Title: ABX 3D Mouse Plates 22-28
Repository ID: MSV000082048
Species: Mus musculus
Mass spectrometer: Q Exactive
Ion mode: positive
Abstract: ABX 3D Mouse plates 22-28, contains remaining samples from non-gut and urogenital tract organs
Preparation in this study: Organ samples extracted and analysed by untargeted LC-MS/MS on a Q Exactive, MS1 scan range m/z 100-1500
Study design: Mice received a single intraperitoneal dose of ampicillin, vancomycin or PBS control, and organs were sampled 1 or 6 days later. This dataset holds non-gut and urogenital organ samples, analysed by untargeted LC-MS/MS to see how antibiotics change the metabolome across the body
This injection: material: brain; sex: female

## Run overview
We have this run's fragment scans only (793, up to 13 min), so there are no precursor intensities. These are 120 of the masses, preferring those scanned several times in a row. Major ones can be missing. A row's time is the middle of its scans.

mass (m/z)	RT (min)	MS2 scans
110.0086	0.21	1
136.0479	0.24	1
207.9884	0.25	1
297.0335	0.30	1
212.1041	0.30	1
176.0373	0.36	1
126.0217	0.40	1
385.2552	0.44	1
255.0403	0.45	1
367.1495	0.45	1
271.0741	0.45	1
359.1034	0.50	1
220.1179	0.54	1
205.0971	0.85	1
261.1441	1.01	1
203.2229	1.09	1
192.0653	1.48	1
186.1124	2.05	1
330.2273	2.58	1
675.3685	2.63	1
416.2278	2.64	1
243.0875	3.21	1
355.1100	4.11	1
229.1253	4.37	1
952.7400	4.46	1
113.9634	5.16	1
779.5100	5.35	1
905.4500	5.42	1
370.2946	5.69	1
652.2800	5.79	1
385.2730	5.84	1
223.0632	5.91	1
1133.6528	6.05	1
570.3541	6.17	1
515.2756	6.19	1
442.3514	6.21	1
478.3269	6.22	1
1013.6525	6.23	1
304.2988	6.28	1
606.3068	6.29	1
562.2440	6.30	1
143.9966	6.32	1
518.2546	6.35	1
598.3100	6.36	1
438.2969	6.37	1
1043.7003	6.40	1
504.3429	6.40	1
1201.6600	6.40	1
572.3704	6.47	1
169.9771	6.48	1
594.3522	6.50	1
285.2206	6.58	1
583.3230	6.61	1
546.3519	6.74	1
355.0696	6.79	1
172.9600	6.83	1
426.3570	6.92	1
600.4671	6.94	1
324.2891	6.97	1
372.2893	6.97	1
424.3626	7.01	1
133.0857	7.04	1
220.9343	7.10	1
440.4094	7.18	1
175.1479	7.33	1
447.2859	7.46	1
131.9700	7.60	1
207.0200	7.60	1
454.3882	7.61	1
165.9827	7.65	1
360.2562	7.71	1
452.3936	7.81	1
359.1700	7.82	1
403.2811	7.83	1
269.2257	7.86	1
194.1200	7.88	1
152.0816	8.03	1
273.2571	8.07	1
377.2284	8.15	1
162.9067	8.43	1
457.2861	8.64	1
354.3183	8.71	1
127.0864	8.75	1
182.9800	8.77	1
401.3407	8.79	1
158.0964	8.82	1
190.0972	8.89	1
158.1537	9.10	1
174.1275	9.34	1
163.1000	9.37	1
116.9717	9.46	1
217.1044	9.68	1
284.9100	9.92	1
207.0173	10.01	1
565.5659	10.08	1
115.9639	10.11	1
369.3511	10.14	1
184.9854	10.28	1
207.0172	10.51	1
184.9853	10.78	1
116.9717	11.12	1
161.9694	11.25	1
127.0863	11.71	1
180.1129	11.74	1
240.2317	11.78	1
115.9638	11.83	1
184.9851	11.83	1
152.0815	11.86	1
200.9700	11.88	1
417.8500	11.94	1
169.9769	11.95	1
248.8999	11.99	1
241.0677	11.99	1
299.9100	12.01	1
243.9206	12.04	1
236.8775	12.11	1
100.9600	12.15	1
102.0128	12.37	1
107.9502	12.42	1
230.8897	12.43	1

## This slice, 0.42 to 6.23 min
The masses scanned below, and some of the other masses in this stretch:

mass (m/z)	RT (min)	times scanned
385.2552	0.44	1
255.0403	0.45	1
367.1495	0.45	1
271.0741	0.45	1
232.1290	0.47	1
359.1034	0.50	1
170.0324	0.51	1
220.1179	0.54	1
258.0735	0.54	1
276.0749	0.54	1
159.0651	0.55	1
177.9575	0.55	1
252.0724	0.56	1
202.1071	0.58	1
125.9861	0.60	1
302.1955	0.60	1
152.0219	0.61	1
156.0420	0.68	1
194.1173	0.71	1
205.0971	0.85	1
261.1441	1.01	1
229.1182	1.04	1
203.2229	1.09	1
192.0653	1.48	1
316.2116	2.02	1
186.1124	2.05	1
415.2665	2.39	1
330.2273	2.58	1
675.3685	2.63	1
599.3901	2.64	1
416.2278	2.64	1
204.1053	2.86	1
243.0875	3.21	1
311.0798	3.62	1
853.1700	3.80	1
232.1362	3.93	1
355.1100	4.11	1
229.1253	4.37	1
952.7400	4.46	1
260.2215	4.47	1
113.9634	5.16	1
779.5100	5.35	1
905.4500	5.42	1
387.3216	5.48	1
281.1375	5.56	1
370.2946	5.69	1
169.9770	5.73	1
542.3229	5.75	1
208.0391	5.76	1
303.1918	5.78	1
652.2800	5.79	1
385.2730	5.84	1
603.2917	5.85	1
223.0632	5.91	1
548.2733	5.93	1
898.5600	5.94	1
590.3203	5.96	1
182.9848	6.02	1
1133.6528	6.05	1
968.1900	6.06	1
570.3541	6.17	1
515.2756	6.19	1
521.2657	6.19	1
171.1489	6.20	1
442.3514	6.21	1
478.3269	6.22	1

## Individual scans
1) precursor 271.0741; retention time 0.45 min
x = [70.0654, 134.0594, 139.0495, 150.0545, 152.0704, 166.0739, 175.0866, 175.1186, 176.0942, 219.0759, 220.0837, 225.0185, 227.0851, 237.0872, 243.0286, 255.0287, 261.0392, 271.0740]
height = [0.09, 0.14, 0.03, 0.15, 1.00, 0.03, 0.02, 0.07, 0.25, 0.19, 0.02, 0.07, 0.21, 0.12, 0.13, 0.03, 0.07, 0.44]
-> Tentative composition C11H15N2O4S+. (p = 0.75).
Ranked candidates for C11H14N2O4S [M+H]+:
- 0.21 Cc1ncc(CO)c(C2NC(C(=O)O)CS2)c1O
- 0.79 something else
Peak assignments:
- 70.0654: C4H8N+
- 134.0594: C8H8NO+
- 150.0545: C8H8NO2+
- 152.0704: C8H10NO2+
- 176.0942: C10H12N2O+•
- 219.0759: C11H11N2O3+
- 227.0851: C10H15N2O2S+ (CO2 lost)
- 237.0872: C11H13N2O4+ (H2S lost)
- 271.0740: C11H15N2O4S+ (precursor)

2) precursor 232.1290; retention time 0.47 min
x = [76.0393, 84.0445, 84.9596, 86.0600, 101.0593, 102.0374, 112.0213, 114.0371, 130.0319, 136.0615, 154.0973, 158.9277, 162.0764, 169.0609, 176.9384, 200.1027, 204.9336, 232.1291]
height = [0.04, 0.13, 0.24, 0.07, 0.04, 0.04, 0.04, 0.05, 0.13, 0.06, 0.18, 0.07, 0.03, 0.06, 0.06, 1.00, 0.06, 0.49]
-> Likely formula C9H17N3O4 ([M+H]+, ion C9H18N3O4+). A better scan would help confirm this. (p = 0.75).
Peak assignments:
- 76.0393: C2H6NO2+
- 84.0445: C4H6NO+
- 86.0600: C4H8NO+
- 154.0973: C7H12N3O+ (C2H6O3 lost)
- 169.0609: C7H9N2O3+
- 200.1027: C8H14N3O3+ (CH4O lost)
- 232.1291: C9H18N3O4+ (precursor)

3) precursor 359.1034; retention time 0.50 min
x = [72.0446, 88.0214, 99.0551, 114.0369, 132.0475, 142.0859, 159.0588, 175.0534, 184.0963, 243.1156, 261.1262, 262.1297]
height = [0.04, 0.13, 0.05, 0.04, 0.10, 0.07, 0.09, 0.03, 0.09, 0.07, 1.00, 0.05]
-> [M+H]+ of C11H23N2O7PS, probably Phosphopantetheine, CC(C)(COP(=O)(O)O)C(O)C(=O)NCCC(=O)NCCS. (p = 0.80).
Ranked candidates for C11H23N2O7PS [M+H]+:
- 0.80 Phosphopantetheine, CC(C)(COP(=O)(O)O)C(O)C(=O)NCCC(=O)NCCS
- 0.20 something else
Peak assignments:
- 88.0214: C3H6NS+
- 99.0551: C4H7N2O+
- 132.0475: C5H10NOS+ from *CCC(=O)NCCS
- 142.0859: C7H12NO2+
- 159.0588: C6H11N2OS+
- 184.0963: C9H14NO3+
- 261.1262: C11H21N2O3S+ from *CC(C)(C)C(O)C(=O)NCCC(=O)NCCS

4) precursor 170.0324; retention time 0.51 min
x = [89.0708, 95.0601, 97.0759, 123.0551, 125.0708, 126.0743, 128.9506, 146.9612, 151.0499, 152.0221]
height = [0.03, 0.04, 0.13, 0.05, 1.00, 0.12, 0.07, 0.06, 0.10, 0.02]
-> Reads as inorganic or metal-containing ion. A better scan would help confirm this. (p = 0.78)

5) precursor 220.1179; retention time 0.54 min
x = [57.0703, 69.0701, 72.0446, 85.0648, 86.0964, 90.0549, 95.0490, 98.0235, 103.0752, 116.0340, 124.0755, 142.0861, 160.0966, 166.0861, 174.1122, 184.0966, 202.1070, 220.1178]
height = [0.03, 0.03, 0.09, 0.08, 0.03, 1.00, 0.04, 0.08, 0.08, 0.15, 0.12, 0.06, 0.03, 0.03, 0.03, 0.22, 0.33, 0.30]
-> C9H17NO5, seen as [M+H]+. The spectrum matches pantothenic acid, CC(C)(CO)C(O)C(=O)NCCC(=O)O (MSI level 2).
Peak assignments:
- 57.0703: C4H9+
- 69.0701: C5H9+
- 72.0446: C3H6NO+
- 85.0648: C5H9O+
- 86.0964: C5H12N+
- 90.0549: C3H8NO2+
- 95.0490: C6H7O+
- 98.0235: C4H4NO2+
- 103.0752: C5H11O2+ from *C(O)C(C)(C)CO
- 116.0340: C4H6NO3+ from *C(=O)NCCC(=O)O
- 124.0755: C7H10NO+
- 142.0861: C7H12NO2+ (C2H6O3 lost)
- 160.0966: C7H14NO3+ from *CNC(=O)C(O)C(C)(C)CO
- 166.0861: C9H12NO2+ (3 H2O lost)
- 174.1122: C8H16NO3+ (CH2O2 lost)
- 184.0966: C9H14NO3+ (2 H2O lost)
- 202.1070: C9H16NO4+ (H2O lost)
- 220.1178: C9H18NO5+ (precursor)

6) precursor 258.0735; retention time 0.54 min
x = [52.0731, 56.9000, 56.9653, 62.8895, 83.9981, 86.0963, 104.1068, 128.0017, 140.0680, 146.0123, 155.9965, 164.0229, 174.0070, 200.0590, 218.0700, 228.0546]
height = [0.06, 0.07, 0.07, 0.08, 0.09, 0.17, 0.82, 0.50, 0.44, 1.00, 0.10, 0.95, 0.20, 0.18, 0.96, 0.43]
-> Elutes with scan 5, and the two masses fit one molecule, C9H17NO5, as [M+H]+ there and [M+K]+ here. From this scan alone: Low-mass fragments fit 104.1068 C5H14NO+, 86.0963 C5H12N+.

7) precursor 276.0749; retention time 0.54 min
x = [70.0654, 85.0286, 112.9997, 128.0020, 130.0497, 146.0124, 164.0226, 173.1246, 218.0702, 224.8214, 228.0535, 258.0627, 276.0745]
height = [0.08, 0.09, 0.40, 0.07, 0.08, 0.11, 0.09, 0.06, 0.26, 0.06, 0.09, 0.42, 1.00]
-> Reads as metal adduct ion. A better scan would help confirm this. (p = 0.72)

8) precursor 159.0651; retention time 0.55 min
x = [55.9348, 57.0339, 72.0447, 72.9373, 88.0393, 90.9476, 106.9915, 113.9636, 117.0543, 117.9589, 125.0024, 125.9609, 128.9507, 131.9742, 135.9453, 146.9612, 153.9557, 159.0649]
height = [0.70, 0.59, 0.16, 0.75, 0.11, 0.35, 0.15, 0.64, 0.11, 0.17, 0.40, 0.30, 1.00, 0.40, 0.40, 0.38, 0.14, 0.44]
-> Tentative composition C7H11O4+. A better scan would help confirm this. Some main peaks are unassigned, so the spectrum may be mixed.

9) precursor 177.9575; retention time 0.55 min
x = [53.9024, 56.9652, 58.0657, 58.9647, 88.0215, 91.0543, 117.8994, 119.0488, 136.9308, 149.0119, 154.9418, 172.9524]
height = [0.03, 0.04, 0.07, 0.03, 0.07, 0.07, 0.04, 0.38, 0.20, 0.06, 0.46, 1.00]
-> Reads as inorganic or metal-containing ion. (p = 0.80)

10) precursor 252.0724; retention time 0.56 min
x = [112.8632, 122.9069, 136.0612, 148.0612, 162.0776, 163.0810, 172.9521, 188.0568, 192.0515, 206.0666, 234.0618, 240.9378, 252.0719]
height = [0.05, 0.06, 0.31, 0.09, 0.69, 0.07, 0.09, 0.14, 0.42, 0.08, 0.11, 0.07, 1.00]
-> Tentatively 2-(9H-purin-6-ylamino)butanedioic acid, O=C(O)CC(Nc1ncnc2[nH]cnc12)C(=O)O (C9H9N5O4, [M+H]+). (p = 0.70).
Ranked candidates for C9H9N5O4 [M+H]+:
- 0.70 2-(9H-purin-6-ylamino)butanedioic acid, O=C(O)CC(Nc1ncnc2[nH]cnc12)C(=O)O
- 0.30 something else
Peak assignments:
- 162.0776: C7H8N5+ (C2H2O4 lost)
- 188.0568: C8H6N5O+ (CH2O2 + H2O lost)
- 192.0515: C7H6N5O2+ (C2H4O2 lost)
- 206.0666: C8H8N5O2+ (CH2O2 lost)
- 234.0618: C9H8N5O3+ (H2O lost)
- 252.0719: C9H10N5O4+ (precursor)

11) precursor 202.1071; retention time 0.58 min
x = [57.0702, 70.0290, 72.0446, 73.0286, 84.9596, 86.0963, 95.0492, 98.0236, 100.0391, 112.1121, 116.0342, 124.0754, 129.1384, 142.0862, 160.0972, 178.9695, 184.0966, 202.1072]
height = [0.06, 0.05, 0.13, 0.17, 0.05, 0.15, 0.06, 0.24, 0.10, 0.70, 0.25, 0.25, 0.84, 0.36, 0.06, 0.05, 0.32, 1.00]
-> Appears at about the same time as scan 5, and together they fit one molecule, C9H17NO5, as [M+H]+ there and [M+H-H2O]+ here. [M+H-H2O]+ of C9H17NO5, probably pantothenic acid, CC(C)(CO)C(O)C(=O)NCCC(=O)O. (p = 0.85).
Ranked candidates for C9H17NO5 [M+H-H2O]+:
- 0.85 pantothenic acid, CC(C)(CO)C(O)C(=O)NCCC(=O)O
- 0.15 something else
Peak assignments:
- 57.0702: C4H9+
- 70.0290: C3H4NO+
- 72.0446: C3H6NO+
- 73.0286: C3H5O2+
- 86.0963: C5H12N+
- 95.0492: C6H7O+
- 98.0236: C4H4NO2+
- 100.0391: C4H6NO2+
- 112.1121: C7H14N+ (C2H2O4 lost)
- 116.0342: C4H6NO3+ from *C(=O)NCCC(=O)O
- 124.0754: C7H10NO+ (C2H6O3 lost)
- 142.0862: C7H12NO2+ (C2H4O2 lost)
- 160.0972: C7H14NO3+ (C2H2O lost)
- 184.0966: C9H14NO3+ (H2O lost)
- 202.1072: C9H16NO4+ (precursor)

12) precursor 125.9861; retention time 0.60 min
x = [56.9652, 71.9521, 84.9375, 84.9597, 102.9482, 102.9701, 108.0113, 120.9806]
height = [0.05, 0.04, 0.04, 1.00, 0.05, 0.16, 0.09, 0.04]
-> Reads as inorganic or metal-containing ion. (p = 0.80)

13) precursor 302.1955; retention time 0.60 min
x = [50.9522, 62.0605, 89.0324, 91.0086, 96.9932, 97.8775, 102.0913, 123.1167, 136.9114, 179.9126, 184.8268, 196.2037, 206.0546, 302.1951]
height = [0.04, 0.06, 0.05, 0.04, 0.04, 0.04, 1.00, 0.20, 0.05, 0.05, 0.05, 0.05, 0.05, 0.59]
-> The ion is C15H28NO5+. A better scan would help confirm this. (p = 0.95).
Ranked candidates for C15H27NO5 [M+H]+:
- 0.20 CC1(C)CC(OC(=O)CCC(=O)O)CC(C)(C)N1CCO
- 0.04 CCON1C(C)(C)CC(OC(=O)CCC(=O)O)CC1(C)C
- 0.76 something else
Peak assignments:
- 62.0605: C2H8NO+
- 102.0913: C5H12NO+
- 123.1167: C9H15+
- 302.1951: C15H28NO5+ (precursor)

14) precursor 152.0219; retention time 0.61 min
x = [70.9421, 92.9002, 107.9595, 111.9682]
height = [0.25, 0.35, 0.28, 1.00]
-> Reads as inorganic or metal-containing ion. (p = 0.65)

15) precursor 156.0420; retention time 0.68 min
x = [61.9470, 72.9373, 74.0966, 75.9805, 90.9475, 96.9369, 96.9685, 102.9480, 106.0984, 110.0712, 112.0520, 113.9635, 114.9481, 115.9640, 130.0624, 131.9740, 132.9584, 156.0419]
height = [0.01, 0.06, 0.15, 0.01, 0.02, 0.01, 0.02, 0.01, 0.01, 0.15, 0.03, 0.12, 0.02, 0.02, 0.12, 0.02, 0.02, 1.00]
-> Reads as inorganic or metal-containing ion. A better scan would help confirm this. (p = 0.78)

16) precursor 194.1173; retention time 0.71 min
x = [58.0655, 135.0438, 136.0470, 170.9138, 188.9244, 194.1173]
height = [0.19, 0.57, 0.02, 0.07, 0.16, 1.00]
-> Tentatively (4-carboxyphenyl)methyl-trimethylazanium, C[N+](C)(C)Cc1ccc(C(=O)O)cc1 or a related isomer (C11H16NO2, [M]+). (p = 0.52).
Ranked candidates for C11H16NO2 [M]+:
- 0.39 (4-carboxyphenyl)methyl-trimethylazanium, C[N+](C)(C)Cc1ccc(C(=O)O)cc1
- 0.03 (3-carboxyphenyl)methyl-trimethylazanium, C[N+](C)(C)Cc1cccc(C(=O)O)c1
- 0.58 something else
Peak assignments:
- 58.0655: C3H8N+
- 135.0438: C8H7O2+ (C3H9N lost)
- 194.1173: C11H16NO2+ (precursor)

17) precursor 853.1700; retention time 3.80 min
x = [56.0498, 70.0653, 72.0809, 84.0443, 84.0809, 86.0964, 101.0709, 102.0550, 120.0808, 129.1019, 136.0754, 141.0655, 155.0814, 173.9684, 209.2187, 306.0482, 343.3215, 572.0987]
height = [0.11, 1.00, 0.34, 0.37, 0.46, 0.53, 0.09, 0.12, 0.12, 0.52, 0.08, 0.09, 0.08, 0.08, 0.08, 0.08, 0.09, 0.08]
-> Low-mass fragments fit 155.0814 C7H11N2O2+, 141.0655 C6H9N2O2+, 136.0754 C8H10NO+, 129.1019 C6H13N2O+, 120.0808 C8H10N+, 102.0550 C4H8NO2+, 101.0709 C4H9N2O+, 86.0964 C5H12N+, 84.0809 C5H10N+, 84.0443 C4H6NO+, 72.0809 C4H10N+, 70.0653 C4H8N+, 56.0498 C3H6N+.

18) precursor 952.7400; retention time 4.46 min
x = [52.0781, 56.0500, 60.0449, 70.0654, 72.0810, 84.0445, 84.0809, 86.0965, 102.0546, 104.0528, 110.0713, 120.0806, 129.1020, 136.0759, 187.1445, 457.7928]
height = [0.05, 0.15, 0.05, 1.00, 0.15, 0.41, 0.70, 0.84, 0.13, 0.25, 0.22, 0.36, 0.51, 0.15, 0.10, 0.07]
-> Low-mass fragments fit 136.0759 C8H10NO+, 129.1020 C6H13N2O+, 120.0806 C8H10N+, 110.0713 C5H8N3+, 102.0546 C4H8NO2+, 86.0965 C5H12N+, 84.0809 C5H10N+, 84.0445 C4H6NO+, 72.0810 C4H10N+, 70.0654 C4H8N+.

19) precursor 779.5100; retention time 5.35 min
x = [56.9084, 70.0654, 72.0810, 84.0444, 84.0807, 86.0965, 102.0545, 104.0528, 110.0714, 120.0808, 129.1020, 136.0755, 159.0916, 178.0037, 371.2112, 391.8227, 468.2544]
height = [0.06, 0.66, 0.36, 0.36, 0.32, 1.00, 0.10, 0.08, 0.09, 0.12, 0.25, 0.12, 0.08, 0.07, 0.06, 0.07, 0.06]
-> Low-mass fragments fit 159.0916 C10H11N2+, 136.0755 C8H10NO+, 129.1020 C6H13N2O+, 120.0808 C8H10N+, 110.0714 C5H8N3+, 102.0545 C4H8NO2+, 86.0965 C5H12N+, 84.0807 C5H10N+, 84.0444 C4H6NO+, 72.0810 C4H10N+, 70.0654 C4H8N+.

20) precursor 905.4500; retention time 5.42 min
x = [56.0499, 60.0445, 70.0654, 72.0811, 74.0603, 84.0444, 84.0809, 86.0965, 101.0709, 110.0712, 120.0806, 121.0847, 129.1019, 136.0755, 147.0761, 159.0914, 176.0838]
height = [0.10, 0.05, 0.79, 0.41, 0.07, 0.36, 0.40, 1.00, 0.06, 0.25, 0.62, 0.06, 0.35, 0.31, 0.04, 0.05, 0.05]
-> Low-mass fragments fit 159.0914 C10H11N2+, 136.0755 C8H10NO+, 129.1019 C6H13N2O+, 120.0806 C8H10N+, 110.0712 C5H8N3+, 101.0709 C4H9N2O+, 86.0965 C5H12N+, 84.0809 C5H10N+, 84.0444 C4H6NO+, 74.0603 C3H8NO+, 72.0811 C4H10N+, 70.0654 C4H8N+, 56.0499 C3H6N+.

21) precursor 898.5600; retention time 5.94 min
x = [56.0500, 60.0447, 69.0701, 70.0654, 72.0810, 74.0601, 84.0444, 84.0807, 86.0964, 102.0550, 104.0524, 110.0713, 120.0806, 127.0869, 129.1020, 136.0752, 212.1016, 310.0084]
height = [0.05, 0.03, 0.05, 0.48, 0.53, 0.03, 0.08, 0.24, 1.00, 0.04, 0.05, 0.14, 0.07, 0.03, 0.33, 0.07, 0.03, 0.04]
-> Low-mass fragments fit 136.0752 C8H10NO+, 129.1020 C6H13N2O+, 120.0806 C8H10N+, 110.0713 C5H8N3+, 86.0964 C5H12N+, 84.0807 C5H10N+, 84.0444 C4H6NO+, 72.0810 C4H10N+, 70.0654 C4H8N+.

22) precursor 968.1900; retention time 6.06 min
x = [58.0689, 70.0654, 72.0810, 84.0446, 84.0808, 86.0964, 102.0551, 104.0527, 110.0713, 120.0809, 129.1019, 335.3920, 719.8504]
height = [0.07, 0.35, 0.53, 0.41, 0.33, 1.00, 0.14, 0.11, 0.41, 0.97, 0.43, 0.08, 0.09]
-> Low-mass fragments fit 129.1019 C6H13N2O+, 120.0809 C8H10N+, 110.0713 C5H8N3+, 102.0551 C4H8NO2+, 86.0964 C5H12N+, 84.0808 C5H10N+, 84.0446 C4H6NO+, 72.0810 C4H10N+, 70.0654 C4H8N+.

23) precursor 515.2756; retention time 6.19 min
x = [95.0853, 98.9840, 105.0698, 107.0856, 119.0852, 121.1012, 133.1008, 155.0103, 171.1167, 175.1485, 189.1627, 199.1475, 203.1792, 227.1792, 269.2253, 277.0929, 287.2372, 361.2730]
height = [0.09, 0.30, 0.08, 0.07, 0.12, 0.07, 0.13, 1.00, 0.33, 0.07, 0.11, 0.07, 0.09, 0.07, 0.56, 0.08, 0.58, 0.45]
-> Tentative composition C26H44O8P+. (p = 0.82).
Peak assignments:
- 95.0853: C7H11+
- 98.9840: H4O4P+
- 105.0698: C8H9+
- 107.0856: C8H11+
- 119.0852: C9H11+
- 121.1012: C9H13+
- 133.1008: C10H13+
- 155.0103: C3H8O5P+
- 171.1167: C13H15+
- 175.1485: C13H19+
- 189.1627: C14H21+
- 199.1475: C15H19+
- 203.1792: C15H23+
- 227.1792: C17H23+
- 269.2253: C20H29+
- 287.2372: C20H31O+
- 361.2730: C23H37O3+

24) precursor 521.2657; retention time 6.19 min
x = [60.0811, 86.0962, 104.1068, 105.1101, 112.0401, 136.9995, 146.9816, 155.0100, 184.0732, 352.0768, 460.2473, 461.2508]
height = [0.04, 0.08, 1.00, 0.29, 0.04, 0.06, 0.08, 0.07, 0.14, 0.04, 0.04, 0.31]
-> Low-mass fragments fit 104.1068 C5H14NO+, 86.0962 C5H12N+.

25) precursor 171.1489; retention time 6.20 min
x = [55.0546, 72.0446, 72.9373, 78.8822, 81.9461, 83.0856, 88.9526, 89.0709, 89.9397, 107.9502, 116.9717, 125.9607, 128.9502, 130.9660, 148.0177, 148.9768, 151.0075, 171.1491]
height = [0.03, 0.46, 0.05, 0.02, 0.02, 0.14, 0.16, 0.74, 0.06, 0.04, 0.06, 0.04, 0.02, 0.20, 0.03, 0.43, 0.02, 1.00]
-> Tentatively 3-Cyclohexyl-1,1-dimethylurea, CN(C)C(=O)NC1CCCCC1 (C9H18N2O, [M+H]+). (p = 0.59).
Ranked candidates for C9H18N2O [M+H]+:
- 0.59 3-Cyclohexyl-1,1-dimethylurea, CN(C)C(=O)NC1CCCCC1
- 0.41 something else
Peak assignments:
- 72.0446: C3H6NO+ (C6H13N lost)
- 83.0856: C6H11+ (C3H8N2O lost)
- 89.0709: C3H9N2O+ (C6H10 lost)
- 171.1491: C9H19N2O+ (precursor)

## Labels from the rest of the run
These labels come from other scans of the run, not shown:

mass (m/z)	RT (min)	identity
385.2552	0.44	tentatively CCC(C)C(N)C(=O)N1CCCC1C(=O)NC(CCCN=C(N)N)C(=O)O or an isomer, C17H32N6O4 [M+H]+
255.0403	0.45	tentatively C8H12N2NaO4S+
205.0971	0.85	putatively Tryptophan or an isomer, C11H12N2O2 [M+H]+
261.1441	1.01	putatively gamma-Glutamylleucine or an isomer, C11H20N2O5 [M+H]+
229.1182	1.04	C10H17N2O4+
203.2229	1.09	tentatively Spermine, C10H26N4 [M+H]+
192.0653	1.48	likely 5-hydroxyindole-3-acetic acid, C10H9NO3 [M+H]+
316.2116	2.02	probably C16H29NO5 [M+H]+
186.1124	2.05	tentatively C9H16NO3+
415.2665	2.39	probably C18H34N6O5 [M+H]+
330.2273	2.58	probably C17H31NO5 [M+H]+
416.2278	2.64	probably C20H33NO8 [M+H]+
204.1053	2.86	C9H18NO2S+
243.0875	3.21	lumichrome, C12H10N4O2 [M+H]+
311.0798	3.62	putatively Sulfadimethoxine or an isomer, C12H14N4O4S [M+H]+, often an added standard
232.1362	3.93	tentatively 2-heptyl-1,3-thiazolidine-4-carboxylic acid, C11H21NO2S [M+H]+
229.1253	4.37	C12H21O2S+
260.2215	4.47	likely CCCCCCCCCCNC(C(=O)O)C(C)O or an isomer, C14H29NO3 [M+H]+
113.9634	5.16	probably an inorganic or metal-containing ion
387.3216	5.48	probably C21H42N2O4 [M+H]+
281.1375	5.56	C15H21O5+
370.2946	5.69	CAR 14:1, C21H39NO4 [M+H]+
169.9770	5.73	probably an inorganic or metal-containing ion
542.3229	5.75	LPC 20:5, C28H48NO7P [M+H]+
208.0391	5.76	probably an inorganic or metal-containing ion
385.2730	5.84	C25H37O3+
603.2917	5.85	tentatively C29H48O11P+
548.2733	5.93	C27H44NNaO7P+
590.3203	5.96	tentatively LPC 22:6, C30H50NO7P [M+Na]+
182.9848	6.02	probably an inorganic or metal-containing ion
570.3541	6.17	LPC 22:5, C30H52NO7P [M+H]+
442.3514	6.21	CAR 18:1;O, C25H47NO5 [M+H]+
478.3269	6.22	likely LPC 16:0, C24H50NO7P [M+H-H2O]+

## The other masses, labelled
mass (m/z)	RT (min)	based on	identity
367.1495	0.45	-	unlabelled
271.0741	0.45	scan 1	tentatively C11H15N2O4S+
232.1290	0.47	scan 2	probably C9H17N3O4 [M+H]+
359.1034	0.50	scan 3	likely Phosphopantetheine, C11H23N2O7PS [M+H]+
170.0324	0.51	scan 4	probably an inorganic or metal-containing ion
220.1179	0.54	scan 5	putatively pantothenic acid, C9H17NO5 [M+H]+
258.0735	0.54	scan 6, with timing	probably [M+K]+ of the molecule that gives 220.1179 (putatively pantothenic acid)
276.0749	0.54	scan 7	probably a metal adduct ion
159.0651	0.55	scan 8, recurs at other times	tentatively C7H11O4+ (the spectrum may be mixed) (perhaps background, or a peak's tail)
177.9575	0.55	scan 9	probably an inorganic or metal-containing ion
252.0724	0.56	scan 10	tentatively 2-(9H-purin-6-ylamino)butanedioic acid, C9H9N5O4 [M+H]+
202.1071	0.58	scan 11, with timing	probably [M+H-H2O]+ of the molecule that gives 220.1179 (putatively pantothenic acid)
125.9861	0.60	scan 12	probably an inorganic or metal-containing ion
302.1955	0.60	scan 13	probably C15H28NO5+
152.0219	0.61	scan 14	probably an inorganic or metal-containing ion
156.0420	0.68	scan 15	probably an inorganic or metal-containing ion
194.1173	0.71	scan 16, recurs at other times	tentatively (4-carboxyphenyl)methyl-trimethylazanium or an isomer, C11H16NO2 [M]+, usually a lab contaminant (perhaps background, or a peak's tail)
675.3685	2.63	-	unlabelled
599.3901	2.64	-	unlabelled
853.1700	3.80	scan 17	unlabelled
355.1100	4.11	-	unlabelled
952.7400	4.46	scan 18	unlabelled
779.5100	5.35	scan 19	unlabelled
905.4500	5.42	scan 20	unlabelled
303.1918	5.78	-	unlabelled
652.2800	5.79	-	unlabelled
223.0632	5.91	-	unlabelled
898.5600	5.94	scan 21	unlabelled
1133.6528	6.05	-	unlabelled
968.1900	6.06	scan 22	unlabelled
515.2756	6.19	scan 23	tentatively C26H44O8P+
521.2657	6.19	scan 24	unlabelled
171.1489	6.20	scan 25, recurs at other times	tentatively 3-Cyclohexyl-1,1-dimethylurea, C9H18N2O [M+H]+ (perhaps background, or a peak's tail)

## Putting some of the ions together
- At 0.54 min, 3 masses probably come from one molecule, putatively pantothenic acid (C9H17NO5): 220.1179 [M+H]+, 258.0735 [M+K]+ and 202.1071 [M+H-H2O]+.